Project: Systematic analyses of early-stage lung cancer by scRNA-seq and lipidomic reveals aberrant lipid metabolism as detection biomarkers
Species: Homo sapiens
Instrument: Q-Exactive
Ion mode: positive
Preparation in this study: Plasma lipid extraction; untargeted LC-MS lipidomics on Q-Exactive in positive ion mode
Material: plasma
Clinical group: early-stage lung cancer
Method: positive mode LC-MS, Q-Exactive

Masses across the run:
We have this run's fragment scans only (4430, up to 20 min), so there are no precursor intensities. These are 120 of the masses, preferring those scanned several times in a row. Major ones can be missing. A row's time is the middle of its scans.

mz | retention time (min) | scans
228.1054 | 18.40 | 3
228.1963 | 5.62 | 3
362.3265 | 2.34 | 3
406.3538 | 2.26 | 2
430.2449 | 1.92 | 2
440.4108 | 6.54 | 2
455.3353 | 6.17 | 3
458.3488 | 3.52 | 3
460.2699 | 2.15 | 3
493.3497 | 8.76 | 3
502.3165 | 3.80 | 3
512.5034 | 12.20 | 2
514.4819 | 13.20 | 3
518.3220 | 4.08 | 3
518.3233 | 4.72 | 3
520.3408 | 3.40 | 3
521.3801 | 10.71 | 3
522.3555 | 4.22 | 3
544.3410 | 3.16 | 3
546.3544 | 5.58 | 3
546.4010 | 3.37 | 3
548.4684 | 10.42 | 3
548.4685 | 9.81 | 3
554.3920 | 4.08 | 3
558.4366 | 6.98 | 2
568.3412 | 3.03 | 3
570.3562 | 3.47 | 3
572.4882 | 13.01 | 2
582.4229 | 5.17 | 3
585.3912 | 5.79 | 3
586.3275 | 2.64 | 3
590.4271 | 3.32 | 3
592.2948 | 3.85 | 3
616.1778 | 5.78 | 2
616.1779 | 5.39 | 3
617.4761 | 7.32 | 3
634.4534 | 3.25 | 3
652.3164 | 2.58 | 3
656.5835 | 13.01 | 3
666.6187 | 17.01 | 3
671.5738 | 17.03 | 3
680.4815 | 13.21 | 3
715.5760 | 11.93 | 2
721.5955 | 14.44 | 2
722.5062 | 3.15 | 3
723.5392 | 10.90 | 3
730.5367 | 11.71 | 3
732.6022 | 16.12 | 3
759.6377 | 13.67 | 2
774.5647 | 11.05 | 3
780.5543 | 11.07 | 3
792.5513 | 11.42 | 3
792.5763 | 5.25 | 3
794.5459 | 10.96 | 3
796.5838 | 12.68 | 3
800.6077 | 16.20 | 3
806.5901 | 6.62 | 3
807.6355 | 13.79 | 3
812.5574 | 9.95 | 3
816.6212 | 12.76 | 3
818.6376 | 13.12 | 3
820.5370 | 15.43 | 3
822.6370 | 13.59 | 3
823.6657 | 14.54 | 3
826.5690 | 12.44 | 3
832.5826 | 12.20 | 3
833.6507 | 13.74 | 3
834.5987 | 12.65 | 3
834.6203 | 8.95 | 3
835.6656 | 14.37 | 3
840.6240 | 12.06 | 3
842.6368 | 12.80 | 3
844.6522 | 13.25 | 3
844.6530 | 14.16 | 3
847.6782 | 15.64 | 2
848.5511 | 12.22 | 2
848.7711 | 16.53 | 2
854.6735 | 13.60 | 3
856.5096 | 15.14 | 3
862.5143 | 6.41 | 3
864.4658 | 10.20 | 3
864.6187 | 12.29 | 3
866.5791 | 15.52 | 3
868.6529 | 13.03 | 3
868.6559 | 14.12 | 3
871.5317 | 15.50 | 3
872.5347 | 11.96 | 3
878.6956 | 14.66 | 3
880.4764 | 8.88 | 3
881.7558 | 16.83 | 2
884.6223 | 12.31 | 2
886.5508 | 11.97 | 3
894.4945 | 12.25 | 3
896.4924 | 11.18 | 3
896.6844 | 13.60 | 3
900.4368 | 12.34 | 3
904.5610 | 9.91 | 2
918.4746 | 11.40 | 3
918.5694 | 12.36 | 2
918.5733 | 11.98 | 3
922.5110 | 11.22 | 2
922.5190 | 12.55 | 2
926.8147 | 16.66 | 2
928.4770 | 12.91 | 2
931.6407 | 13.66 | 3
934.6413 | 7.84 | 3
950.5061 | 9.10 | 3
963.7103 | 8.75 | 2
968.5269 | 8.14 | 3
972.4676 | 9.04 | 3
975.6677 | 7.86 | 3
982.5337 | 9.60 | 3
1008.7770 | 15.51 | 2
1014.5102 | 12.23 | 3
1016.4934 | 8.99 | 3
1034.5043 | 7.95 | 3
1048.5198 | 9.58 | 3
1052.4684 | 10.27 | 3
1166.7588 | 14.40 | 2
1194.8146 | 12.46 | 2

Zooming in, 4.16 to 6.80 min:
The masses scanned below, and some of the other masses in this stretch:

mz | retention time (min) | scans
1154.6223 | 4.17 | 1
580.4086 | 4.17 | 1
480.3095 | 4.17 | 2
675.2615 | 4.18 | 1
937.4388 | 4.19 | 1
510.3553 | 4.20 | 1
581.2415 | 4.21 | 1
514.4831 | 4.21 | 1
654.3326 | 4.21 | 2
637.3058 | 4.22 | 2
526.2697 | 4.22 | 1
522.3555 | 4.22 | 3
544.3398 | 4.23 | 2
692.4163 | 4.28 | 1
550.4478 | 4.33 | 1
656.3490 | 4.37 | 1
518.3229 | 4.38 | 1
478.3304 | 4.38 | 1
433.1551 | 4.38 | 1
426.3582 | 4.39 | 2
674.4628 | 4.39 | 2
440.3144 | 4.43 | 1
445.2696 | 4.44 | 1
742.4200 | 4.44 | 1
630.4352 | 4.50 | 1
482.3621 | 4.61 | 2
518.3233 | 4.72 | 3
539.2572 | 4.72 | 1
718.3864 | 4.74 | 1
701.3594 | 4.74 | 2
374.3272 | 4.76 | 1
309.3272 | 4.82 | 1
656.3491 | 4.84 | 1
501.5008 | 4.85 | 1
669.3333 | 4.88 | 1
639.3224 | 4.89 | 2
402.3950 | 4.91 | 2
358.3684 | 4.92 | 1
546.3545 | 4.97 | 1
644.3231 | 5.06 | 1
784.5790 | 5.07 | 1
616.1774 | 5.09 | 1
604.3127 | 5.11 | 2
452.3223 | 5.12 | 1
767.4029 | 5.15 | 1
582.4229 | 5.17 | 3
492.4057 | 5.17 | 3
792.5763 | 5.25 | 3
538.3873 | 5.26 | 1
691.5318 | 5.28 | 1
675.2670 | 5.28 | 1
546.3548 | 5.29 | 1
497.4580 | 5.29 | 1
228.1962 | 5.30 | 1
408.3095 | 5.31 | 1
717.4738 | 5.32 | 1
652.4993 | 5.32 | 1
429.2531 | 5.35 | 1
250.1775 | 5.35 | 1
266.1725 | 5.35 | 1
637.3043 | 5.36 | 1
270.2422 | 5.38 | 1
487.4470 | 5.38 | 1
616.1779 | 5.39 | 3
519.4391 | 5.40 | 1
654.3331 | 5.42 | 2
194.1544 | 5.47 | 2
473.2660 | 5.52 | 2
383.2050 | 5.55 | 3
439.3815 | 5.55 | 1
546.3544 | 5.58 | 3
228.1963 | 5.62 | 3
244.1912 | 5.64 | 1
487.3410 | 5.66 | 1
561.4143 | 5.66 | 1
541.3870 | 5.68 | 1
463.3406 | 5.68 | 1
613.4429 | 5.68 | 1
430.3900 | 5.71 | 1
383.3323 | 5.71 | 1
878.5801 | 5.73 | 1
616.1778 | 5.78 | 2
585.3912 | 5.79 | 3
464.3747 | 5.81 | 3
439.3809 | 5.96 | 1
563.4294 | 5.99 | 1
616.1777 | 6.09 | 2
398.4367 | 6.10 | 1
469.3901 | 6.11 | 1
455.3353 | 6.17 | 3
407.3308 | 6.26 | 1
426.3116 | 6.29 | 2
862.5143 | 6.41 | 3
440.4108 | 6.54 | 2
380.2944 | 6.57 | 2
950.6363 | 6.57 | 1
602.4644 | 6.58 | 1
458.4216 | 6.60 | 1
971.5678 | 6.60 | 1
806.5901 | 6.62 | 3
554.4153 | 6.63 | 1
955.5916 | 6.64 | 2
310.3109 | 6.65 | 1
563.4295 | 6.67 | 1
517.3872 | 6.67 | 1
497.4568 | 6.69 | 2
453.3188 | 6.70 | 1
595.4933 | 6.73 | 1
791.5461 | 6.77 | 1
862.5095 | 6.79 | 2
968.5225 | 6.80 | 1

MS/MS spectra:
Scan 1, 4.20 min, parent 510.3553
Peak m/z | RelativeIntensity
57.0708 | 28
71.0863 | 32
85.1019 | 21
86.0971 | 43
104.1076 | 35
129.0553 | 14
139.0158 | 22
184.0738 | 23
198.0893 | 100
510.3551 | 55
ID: Tentative composition C25H53NO7P+. Confidence 0.58.
Peaks: m/z 57.0708 C4H9+; m/z 71.0863 C5H11+; m/z 85.1019 C6H13+; m/z 86.0971 C5H12N+; m/z 104.1076 C5H14NO+; m/z 129.0553 C6H9O3+; m/z 139.0158 C3H8O4P+; m/z 184.0738 C5H15NO4P+; m/z 198.0893 C6H17NO4P+; m/z 510.3551 C25H53NO7P+ (precursor)
Structure candidates for C25H53NO7P [M]+, most likely first: CCCCCCCCCCCCCCCC(=O)OCC(O)COP(=O)(OC)OCC[N+](C)(C)C: 0.33; other: 0.67

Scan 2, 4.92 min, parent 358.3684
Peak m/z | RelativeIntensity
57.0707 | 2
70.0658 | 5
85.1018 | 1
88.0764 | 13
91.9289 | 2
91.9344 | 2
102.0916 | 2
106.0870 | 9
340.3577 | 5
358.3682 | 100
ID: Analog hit: Lauryldiethanolamine | CCCCCCCCCCCCN(CCO)CCO | [M+H]+ | delta +84.0939 | +C6H12. So [M+H]+ of C22H47NO2. The scaffold is a hypothesis.
Peaks: m/z 57.0707 C4H9+; m/z 70.0658 C4H8N+; m/z 85.1018 C6H13+; m/z 88.0764 C4H10NO+; m/z 102.0916 C5H12NO+; m/z 106.0870 C4H12NO2+; m/z 340.3577 C22H46NO+ loss of H2O; m/z 358.3682 C22H48NO2+ (precursor)

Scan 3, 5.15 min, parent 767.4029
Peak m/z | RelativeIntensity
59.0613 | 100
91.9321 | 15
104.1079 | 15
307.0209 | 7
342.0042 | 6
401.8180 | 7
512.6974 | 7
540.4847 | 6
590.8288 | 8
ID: Tentative composition C44H55N4O8+. Confidence 0.51.
Peaks: m/z 59.0613 C2H7N2+; m/z 104.1079 C5H14NO+; m/z 307.0209 C12H7N2O8+
Structure candidates for C44H54N4O8 [M+H]+, most likely first: CC(C)C(NC(=O)OCc1ccccc1)C(=O)NC(Cc1ccccc1)C(O)C(O)C(Cc1ccccc1)NC(=O)C(NC(=O)OCc1ccccc1)C(C)C: 0.39; other: 0.61

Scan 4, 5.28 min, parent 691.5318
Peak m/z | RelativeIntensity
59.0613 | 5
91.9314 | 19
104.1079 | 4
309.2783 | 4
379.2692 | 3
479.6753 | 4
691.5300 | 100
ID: Small ions: 104.1079 C5H14NO+, 59.0613 C2H7N2+. Possible markers: 104.1079 (choline).

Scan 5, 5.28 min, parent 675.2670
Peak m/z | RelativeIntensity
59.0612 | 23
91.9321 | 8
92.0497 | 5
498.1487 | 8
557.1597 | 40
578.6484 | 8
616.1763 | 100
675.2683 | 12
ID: Small ions: 92.0497 C6H6N+, 59.0612 C2H7N2+.

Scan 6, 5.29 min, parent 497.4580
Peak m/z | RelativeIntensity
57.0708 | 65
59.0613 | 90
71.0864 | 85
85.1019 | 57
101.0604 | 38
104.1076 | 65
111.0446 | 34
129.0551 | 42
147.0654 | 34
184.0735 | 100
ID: Small ions: 104.1076 C5H14NO+, 85.1019 C6H13+, 71.0864 C5H11+, 59.0613 C2H7N2+, 57.0708 C4H9+. Possible markers: 104.1076 (choline).

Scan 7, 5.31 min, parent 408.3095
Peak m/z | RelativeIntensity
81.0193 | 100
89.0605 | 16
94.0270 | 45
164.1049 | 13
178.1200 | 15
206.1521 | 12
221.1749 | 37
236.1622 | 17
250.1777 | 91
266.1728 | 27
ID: Small ions: 89.0605 C4H9O2+. Possible markers: 89.0605 (polyethylene glycol unit).

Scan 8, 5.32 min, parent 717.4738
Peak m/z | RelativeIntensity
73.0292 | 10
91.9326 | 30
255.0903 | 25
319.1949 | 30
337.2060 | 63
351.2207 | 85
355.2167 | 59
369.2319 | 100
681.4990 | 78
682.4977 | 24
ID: Mass differences fit HCl to 681.4990. Small ions: 73.0292 C3H5O2+.

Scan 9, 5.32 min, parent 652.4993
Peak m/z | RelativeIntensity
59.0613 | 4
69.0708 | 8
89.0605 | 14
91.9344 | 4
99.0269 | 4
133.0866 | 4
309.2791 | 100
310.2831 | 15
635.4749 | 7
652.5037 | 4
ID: [M+NH4]+ of C34H66O10; a weak lead is CCCCCCCCC=CCCCCCCCC(=O)OCCOCCOCCOCCOCCOCCOCCOCCO or something close to it. Confidence 0.57. Likely class: Fatty Acyls.
Peaks: m/z 69.0708 C5H9+; m/z 309.2791 C20H37O2+; m/z 635.4749 C34H67O10+ loss of NH3; m/z 652.5037 C34H70NO10+ (precursor)

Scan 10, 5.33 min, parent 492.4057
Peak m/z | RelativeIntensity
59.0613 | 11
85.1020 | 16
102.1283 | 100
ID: Tentative composition C30H54NO4+. Confidence 0.81.
Peaks: m/z 85.1020 C6H13+

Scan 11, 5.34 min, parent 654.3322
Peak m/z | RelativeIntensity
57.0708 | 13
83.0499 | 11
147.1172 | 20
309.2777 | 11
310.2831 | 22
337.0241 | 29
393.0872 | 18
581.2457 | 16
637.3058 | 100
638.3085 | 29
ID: Tentatively CC(C)(C)c1ccc(OP2(=O)OCC3(CO2)COP(=O)(Oc2ccc(C(C)(C)C)cc2C(C)(C)C)OC3)c(C(C)(C)C)c1 (C33H50O8P2, [M+NH4]+). Confidence 0.61.
Peaks: m/z 57.0708 C4H9+; m/z 83.0499 C5H7O+; m/z 147.1172 C11H15+; m/z 393.0872 C15H23O8P2+; m/z 581.2457 C29H43O8P2+ loss of C4H11N; m/z 637.3058 C33H51O8P2+ loss of NH3
Structure candidates for C33H50O8P2 [M+NH4]+, most likely first: CC(C)(C)c1ccc(OP2(=O)OCC3(CO2)COP(=O)(Oc2ccc(C(C)(C)C)cc2C(C)(C)C)OC3)c(C(C)(C)C)c1: 0.61; other: 0.39

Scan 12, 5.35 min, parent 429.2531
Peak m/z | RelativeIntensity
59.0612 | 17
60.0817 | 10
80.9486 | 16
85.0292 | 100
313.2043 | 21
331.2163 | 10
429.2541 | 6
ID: Formula candidates: C28H33N2O2+ 0.20. Small ions: 85.0292 C4H5O2+, 60.0817 C3H10N+, 59.0612 C2H7N2+. Possible markers: 85.0292 (the acylcarnitine marker).

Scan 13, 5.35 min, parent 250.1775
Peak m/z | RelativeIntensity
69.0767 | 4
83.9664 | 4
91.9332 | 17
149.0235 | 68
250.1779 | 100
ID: Ion formula C13H25NNaO2+; adduct and structure open. Another ion of the same compound would help confirm this.

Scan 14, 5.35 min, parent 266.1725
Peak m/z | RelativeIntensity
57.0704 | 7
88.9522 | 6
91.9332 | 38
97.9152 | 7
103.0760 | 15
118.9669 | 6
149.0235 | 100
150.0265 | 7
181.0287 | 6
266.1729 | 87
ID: Ion formula C13H25NNaO3+; adduct and structure open. Another ion of the same compound would help confirm this. Some main peaks are unassigned, so the spectrum may be mixed.

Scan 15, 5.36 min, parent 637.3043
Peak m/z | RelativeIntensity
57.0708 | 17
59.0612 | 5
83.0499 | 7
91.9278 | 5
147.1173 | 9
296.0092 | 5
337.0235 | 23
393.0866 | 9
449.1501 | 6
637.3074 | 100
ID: Comes out with scan 11, and the two masses fit one molecule, C33H50O8P2, as [M+NH4]+ there and [M+H]+ here. So this ion is probably C33H51O8P2+.
Peaks: m/z 57.0708 C4H9+; m/z 83.0499 C5H7O+; m/z 147.1173 C11H15+; m/z 393.0866 C15H23O8P2+; m/z 449.1501 C19H31O8P2+ loss of C14H20; m/z 637.3074 C33H51O8P2+ (precursor)
Structure candidates for C33H50O8P2 [M+H]+, most likely first: CC(C)(C)c1ccc(OP2(=O)OCC3(CO2)COP(=O)(Oc2ccc(C(C)(C)C)cc2C(C)(C)C)OC3)c(C(C)(C)C)c1: 0.43; other: 0.57

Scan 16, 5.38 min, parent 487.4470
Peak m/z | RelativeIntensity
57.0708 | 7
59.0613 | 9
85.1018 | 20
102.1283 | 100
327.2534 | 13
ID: Formula candidates: C28H59N2O4+ 0.71. Under C28H59N2O4+: fragment formulas: 102.1283 C6H16N+, 85.1018 C6H13+, 59.0613 C2H7N2+, 57.0708 C4H9+.

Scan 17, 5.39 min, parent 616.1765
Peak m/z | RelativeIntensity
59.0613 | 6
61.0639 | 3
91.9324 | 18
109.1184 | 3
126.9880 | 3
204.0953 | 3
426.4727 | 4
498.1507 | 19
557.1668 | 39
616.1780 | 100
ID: Small ions: 61.0639 C3H9O+, 59.0613 C2H7N2+.

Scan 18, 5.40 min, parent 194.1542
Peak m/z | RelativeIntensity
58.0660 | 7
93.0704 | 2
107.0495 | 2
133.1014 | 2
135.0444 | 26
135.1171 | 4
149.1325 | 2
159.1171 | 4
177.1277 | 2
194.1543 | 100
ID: Ion C12H20NO+, likely [M+H]+ of C12H19NO; structure open.

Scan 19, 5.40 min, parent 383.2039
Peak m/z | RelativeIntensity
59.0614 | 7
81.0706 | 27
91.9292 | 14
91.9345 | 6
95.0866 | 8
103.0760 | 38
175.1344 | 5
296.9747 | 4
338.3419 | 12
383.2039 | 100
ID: [M+Na]+ of C18H32O7, probably Tributyl citrate, CCCCOC(=O)CC(O)(CC(=O)OCCCC)C(=O)OCCCC. Confidence 0.74. Likely class: Carboxylic acids and derivatives. Another ion of the same compound would help confirm this.
Peaks: m/z 81.0706 C6H9+; m/z 95.0866 C7H11+; m/z 103.0760 C5H11O2+ (piece *C(=O)OCCCC); m/z 175.1344 C9H19O3+; m/z 383.2039 C18H32NaO7+ (precursor)

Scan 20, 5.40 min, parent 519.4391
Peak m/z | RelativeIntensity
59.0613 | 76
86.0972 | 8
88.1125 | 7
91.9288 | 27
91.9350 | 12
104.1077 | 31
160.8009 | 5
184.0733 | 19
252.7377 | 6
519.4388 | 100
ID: Small ions: 104.1077 C5H14NO+, 88.1125 C5H14N+, 86.0972 C5H12N+, 59.0613 C2H7N2+. Possible markers: 104.1077 (choline).

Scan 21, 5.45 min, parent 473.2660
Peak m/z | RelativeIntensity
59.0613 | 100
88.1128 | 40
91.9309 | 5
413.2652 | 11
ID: Formula candidates: C26H37N2O6+ 0.25. Small ions: 88.1128 C5H14N+, 59.0613 C2H7N2+.

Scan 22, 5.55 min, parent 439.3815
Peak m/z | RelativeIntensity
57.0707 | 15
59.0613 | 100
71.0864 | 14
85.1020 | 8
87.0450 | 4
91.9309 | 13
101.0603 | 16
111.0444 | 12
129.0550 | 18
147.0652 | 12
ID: Tentative composition C23H52NO6+. What was isolated is the M+1 isotope of that ion.

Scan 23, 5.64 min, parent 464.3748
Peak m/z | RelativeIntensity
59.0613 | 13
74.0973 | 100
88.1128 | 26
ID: Tentative composition C28H50NO4+. A better scan would help confirm this. Confidence 0.83.
Peaks: m/z 74.0973 C4H12N+; m/z 88.1128 C5H14N+

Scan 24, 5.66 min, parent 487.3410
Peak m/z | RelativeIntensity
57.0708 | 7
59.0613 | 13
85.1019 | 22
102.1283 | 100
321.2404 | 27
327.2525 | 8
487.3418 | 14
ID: Small ions: 102.1283 C6H16N+, 85.1019 C6H13+, 59.0613 C2H7N2+, 57.0708 C4H9+.

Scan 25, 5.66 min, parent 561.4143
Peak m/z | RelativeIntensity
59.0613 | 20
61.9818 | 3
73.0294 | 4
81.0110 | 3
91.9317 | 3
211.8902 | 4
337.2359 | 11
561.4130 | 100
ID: Small ions: 73.0294 C3H5O2+, 59.0613 C2H7N2+.

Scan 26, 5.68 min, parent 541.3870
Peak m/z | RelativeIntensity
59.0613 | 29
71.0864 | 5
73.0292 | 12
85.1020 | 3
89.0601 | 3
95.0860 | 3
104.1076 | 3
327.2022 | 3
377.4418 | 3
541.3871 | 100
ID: Small ions: 104.1076 C5H14NO+, 95.0860 C7H11+, 89.0601 C4H9O2+, 85.1020 C6H13+, 73.0292 C3H5O2+, 71.0864 C5H11+, 59.0613 C2H7N2+.

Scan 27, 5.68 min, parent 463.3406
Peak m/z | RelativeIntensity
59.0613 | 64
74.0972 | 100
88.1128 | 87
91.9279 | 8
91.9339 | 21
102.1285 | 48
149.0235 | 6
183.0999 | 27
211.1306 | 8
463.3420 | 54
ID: Formula candidates: C23H47N2O7+ 0.09. Small ions: 102.1285 C6H16N+, 88.1128 C5H14N+, 74.0972 C4H12N+, 59.0613 C2H7N2+.

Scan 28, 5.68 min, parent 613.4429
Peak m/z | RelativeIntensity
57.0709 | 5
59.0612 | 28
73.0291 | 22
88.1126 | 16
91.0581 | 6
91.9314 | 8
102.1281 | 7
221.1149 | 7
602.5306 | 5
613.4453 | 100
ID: Formula candidates: C33H61N2O8+ 0.10. Small ions: 102.1281 C6H16N+, 88.1126 C5H14N+, 73.0291 C3H5O2+, 59.0612 C2H7N2+, 57.0709 C4H9+.

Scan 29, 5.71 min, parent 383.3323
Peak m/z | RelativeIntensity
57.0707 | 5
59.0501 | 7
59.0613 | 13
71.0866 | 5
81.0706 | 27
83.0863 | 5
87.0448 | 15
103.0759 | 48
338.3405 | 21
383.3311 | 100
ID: Tentative composition C27H43O+. The call may need more than this one scan.

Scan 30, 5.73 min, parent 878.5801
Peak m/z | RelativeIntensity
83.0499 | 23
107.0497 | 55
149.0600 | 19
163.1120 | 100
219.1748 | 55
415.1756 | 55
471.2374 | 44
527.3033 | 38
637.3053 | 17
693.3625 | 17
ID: Ion C52H80NO10+, likely [M+NH4]+ of C52H76O10; structure open. Confidence 0.76. Likely class: Benzene and substituted derivatives.
Peaks: m/z 83.0499 C5H7O+; m/z 107.0497 C7H7O+; m/z 149.0600 C9H9O2+; m/z 163.1120 C11H15O+; m/z 219.1748 C15H23O+; m/z 415.1756 C23H27O7+; m/z 527.3033 C31H43O7+; m/z 637.3053 C36H45O10+; m/z 693.3625 C40H53O10+ loss of C12H27N

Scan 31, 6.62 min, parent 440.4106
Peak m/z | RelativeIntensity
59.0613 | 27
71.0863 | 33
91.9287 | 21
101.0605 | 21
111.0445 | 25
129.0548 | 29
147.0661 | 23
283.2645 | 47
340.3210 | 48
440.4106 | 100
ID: Ion C27H54NO3+, likely [M+H]+ of C27H53NO3; structure open. A better scan would help confirm this. Confidence 0.90.
Peaks: m/z 71.0863 C5H11+; m/z 101.0605 C5H9O2+; m/z 111.0445 C6H7O2+; m/z 129.0548 C6H9O3+; m/z 283.2645 C18H35O2+ loss of C9H19NO; m/z 340.3210 C21H42NO2+ loss of C6H12O; m/z 440.4106 C27H54NO3+ (precursor)
Structure candidates for C27H53NO3 [M+H]+, most likely first: CCCCCCCCCCCCCCCC(=O)OCCN1C(C)(C)CC(O)CC1(C)C (in silico): 0.18; other: 0.82

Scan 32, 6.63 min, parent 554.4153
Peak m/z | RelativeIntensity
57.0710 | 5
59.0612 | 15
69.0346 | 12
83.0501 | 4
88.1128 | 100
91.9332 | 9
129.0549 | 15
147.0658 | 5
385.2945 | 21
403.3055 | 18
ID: Formula candidates: C30H56N3O6+ 0.09. Small ions: 88.1128 C5H14N+, 69.0346 C4H5O+, 59.0612 C2H7N2+.

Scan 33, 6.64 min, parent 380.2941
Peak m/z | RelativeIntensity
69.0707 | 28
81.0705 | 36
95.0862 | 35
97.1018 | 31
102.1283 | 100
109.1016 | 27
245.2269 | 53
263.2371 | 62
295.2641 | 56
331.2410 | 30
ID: Formula candidates: C19H43NO4P+ 0.29. Small ions: 109.1016 C8H13+, 102.1283 C6H16N+, 97.1018 C7H13+, 95.0862 C7H11+, 81.0705 C6H9+, 69.0707 C5H9+.

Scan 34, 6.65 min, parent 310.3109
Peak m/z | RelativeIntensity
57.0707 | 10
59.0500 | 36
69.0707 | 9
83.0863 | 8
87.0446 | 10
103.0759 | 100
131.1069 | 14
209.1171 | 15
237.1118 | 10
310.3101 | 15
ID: Tentative composition C20H40NO+. Some main peaks are unassigned, so the spectrum may be mixed.

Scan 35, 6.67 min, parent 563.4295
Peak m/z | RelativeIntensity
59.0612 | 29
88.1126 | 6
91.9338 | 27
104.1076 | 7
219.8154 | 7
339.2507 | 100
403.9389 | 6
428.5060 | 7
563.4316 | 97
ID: Small ions: 104.1076 C5H14NO+, 88.1126 C5H14N+, 59.0612 C2H7N2+.

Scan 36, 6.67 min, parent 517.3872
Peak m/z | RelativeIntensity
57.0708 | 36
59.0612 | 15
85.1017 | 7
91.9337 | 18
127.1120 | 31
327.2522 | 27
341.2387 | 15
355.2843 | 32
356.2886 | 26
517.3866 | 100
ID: Small ions: 85.1017 C6H13+, 59.0612 C2H7N2+, 57.0708 C4H9+.

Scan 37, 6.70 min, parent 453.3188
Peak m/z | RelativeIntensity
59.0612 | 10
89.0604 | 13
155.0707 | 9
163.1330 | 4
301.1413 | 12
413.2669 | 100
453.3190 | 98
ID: Tentative composition C24H46NaO6+. A better scan would help confirm this. Some main peaks are unassigned, so the spectrum may be mixed.

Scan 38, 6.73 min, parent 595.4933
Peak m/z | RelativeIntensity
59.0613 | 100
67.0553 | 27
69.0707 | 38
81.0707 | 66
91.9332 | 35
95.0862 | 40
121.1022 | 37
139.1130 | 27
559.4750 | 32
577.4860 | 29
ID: Tentative composition C36H67O6+. Confidence 0.88.
Peaks: m/z 67.0553 C5H7+; m/z 69.0707 C5H9+; m/z 81.0707 C6H9+; m/z 95.0862 C7H11+; m/z 121.1022 C9H13+; m/z 139.1130 C9H15O+; m/z 559.4750 C36H63O4+ loss of 2 H2O; m/z 577.4860 C36H65O5+ loss of H2O

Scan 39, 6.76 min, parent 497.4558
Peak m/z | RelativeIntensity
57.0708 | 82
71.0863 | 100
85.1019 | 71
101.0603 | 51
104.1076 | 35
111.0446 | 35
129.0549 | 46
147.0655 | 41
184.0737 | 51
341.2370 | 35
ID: Small ions: 104.1076 C5H14NO+, 85.1019 C6H13+, 71.0863 C5H11+, 57.0708 C4H9+. Possible markers: 104.1076 (choline).

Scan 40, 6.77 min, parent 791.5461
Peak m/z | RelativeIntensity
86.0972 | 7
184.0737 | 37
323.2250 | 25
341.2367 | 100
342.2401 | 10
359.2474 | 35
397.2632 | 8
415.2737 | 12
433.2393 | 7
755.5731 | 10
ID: Mass differences fit HCl to 755.5731. Small ions: 86.0972 C5H12N+.

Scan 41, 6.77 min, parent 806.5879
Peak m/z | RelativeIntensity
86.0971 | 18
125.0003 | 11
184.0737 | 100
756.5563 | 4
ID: Tentative composition C43H85NO10P+. A better scan would help confirm this. Confidence 0.73.
Peaks: m/z 86.0971 C5H12N+; m/z 125.0003 C2H6O4P+; m/z 184.0737 C5H15NO4P+; m/z 756.5563 C42H79NO8P+

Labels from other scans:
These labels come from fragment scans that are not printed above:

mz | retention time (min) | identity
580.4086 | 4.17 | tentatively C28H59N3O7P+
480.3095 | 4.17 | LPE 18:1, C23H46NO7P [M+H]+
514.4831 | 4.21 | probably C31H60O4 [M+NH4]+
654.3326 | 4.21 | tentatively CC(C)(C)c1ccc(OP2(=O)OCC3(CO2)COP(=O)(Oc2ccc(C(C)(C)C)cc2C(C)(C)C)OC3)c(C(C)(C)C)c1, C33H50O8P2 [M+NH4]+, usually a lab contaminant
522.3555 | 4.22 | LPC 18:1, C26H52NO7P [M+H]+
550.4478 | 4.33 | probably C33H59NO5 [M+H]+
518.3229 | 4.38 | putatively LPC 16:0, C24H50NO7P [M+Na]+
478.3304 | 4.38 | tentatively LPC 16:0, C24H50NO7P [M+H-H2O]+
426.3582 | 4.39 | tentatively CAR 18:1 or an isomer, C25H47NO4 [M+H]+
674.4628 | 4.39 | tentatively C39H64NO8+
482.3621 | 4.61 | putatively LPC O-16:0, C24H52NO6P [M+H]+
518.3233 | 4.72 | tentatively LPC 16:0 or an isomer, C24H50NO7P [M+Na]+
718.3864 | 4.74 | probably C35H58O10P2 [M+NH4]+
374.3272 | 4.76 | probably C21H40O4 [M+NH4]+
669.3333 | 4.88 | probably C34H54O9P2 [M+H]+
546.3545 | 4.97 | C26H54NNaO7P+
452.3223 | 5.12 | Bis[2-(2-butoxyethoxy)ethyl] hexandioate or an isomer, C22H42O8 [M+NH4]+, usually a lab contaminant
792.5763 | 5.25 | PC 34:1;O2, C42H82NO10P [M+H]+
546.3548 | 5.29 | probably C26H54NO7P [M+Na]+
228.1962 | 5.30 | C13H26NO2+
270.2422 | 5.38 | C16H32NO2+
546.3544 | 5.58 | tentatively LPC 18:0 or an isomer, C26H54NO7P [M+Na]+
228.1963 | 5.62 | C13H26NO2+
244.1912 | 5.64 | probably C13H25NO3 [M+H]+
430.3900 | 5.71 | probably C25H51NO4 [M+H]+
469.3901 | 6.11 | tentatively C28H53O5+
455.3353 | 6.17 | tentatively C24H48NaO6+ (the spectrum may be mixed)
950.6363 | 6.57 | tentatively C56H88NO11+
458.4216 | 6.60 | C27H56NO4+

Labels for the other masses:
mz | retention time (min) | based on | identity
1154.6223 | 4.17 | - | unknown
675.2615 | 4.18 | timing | probably [M+K]+ of the molecule that gives 654.3326 (C33H50O8P2), usually a lab contaminant
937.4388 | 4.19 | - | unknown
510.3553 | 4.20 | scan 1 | tentatively C25H53NO7P+
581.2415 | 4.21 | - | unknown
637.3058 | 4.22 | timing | probably [M+H]+ of the molecule that gives 654.3326 (C33H50O8P2), usually a lab contaminant
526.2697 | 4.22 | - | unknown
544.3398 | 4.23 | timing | probably [M+Na]+ of the molecule that gives 522.3555 (LPC 18:1)
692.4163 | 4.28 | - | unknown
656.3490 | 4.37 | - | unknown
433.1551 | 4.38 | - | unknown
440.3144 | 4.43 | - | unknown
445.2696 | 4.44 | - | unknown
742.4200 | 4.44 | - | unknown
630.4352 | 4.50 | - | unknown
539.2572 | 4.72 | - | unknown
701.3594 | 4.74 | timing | probably [M+H]+ of the molecule that gives 718.3864 (C35H58O10P2)
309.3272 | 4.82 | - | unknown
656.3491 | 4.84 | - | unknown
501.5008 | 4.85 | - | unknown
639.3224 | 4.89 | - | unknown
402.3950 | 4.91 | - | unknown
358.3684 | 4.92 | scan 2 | probably C22H47NO2 [M+H]+
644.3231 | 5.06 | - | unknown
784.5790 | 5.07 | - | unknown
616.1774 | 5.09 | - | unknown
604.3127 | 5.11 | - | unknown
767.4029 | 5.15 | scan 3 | tentatively C44H55N4O8+
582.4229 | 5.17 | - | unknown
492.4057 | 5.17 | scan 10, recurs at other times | tentatively C30H54NO4+ (perhaps background, or a peak's tail)
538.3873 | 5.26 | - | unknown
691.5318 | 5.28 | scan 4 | unknown
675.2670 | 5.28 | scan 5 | unknown
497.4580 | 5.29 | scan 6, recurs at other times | unknown (perhaps background, or a peak's tail)
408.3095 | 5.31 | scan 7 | unknown
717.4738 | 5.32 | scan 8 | unknown
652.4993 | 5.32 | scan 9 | tentatively CCCCCCCCC=CCCCCCCCC(=O)OCCOCCOCCOCCOCCOCCOCCOCCO or an isomer, C34H66O10 [M+NH4]+, usually a lab contaminant
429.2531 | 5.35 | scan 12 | unknown
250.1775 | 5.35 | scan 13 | probably C13H25NNaO2+
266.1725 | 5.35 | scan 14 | probably C13H25NNaO3+ (the spectrum may be mixed)
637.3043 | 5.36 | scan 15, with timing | probably [M+H]+ of the molecule that gives 654.3331 (C33H50O8P2), usually a lab contaminant
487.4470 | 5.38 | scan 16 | unknown
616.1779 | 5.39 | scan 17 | unknown
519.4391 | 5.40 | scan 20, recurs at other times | unknown (perhaps background, or a peak's tail)
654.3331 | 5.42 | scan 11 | tentatively CC(C)(C)c1ccc(OP2(=O)OCC3(CO2)COP(=O)(Oc2ccc(C(C)(C)C)cc2C(C)(C)C)OC3)c(C(C)(C)C)c1, C33H50O8P2 [M+NH4]+, usually a lab contaminant
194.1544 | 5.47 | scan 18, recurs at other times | probably C12H19NO [M+H]+ (perhaps background, or a peak's tail)
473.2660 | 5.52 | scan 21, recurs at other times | unknown (perhaps background, or a peak's tail)
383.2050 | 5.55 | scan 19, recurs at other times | likely Tributyl citrate, C18H32O7 [M+Na]+, usually a lab contaminant (perhaps background, or a peak's tail)
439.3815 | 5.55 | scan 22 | perhaps an isotope peak of C23H52NO6+
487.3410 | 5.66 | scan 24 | unknown
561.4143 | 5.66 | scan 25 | unknown
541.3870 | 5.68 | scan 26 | unknown
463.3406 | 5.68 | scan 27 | unknown
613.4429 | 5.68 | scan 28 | unknown
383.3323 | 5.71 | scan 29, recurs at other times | tentatively C27H43O+ (perhaps background, or a peak's tail)
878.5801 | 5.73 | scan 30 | probably C52H76O10 [M+NH4]+
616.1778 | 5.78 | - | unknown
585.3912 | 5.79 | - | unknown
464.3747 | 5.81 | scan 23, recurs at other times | tentatively C28H50NO4+ (perhaps background, or a peak's tail)
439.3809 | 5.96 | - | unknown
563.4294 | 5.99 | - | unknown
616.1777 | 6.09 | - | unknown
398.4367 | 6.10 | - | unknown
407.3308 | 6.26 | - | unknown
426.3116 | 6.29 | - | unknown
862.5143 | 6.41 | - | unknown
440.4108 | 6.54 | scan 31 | probably C27H53NO3 [M+H]+
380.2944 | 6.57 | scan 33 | unknown
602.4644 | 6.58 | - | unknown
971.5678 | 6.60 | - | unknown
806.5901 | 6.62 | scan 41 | tentatively C43H85NO10P+
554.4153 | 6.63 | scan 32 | unknown
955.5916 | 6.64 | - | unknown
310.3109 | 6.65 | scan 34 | tentatively C20H40NO+ (the spectrum may be mixed)
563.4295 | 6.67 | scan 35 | unknown
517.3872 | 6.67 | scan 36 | unknown
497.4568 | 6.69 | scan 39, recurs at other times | unknown (perhaps background, or a peak's tail)
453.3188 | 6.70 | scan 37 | tentatively C24H46NaO6+ (the spectrum may be mixed)
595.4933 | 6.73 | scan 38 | tentatively C36H67O6+
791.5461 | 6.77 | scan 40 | unknown
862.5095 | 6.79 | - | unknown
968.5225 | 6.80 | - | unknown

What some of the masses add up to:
- At 4.21 min, 3 masses probably come from one molecule, tentatively CC(C)(C)c1ccc(OP2(=O)OCC3(CO2)COP(=O)(Oc2ccc(C(C)(C)C)cc2C(C)(C)C)OC3)c(C(C)(C)C)c1 (C33H50O8P2), usually a lab contaminant: 654.3326 [M+NH4]+, 637.3058 [M+H]+ and 675.2615 [M+K]+.
- At 4.22 min, 2 masses probably come from one molecule, LPC 18:1 (C26H52NO7P): 522.3555 [M+H]+ and 544.3398 [M+Na]+.
- At 4.74 min, 2 masses probably come from one molecule, C35H58O10P2: 718.3864 [M+NH4]+ and 701.3594 [M+H]+.
- At 5.42 min, 2 masses probably come from one molecule, tentatively CC(C)(C)c1ccc(OP2(=O)OCC3(CO2)COP(=O)(Oc2ccc(C(C)(C)C)cc2C(C)(C)C)OC3)c(C(C)(C)C)c1 (C33H50O8P2), usually a lab contaminant: 654.3331 [M+NH4]+ and 637.3043 [M+H]+.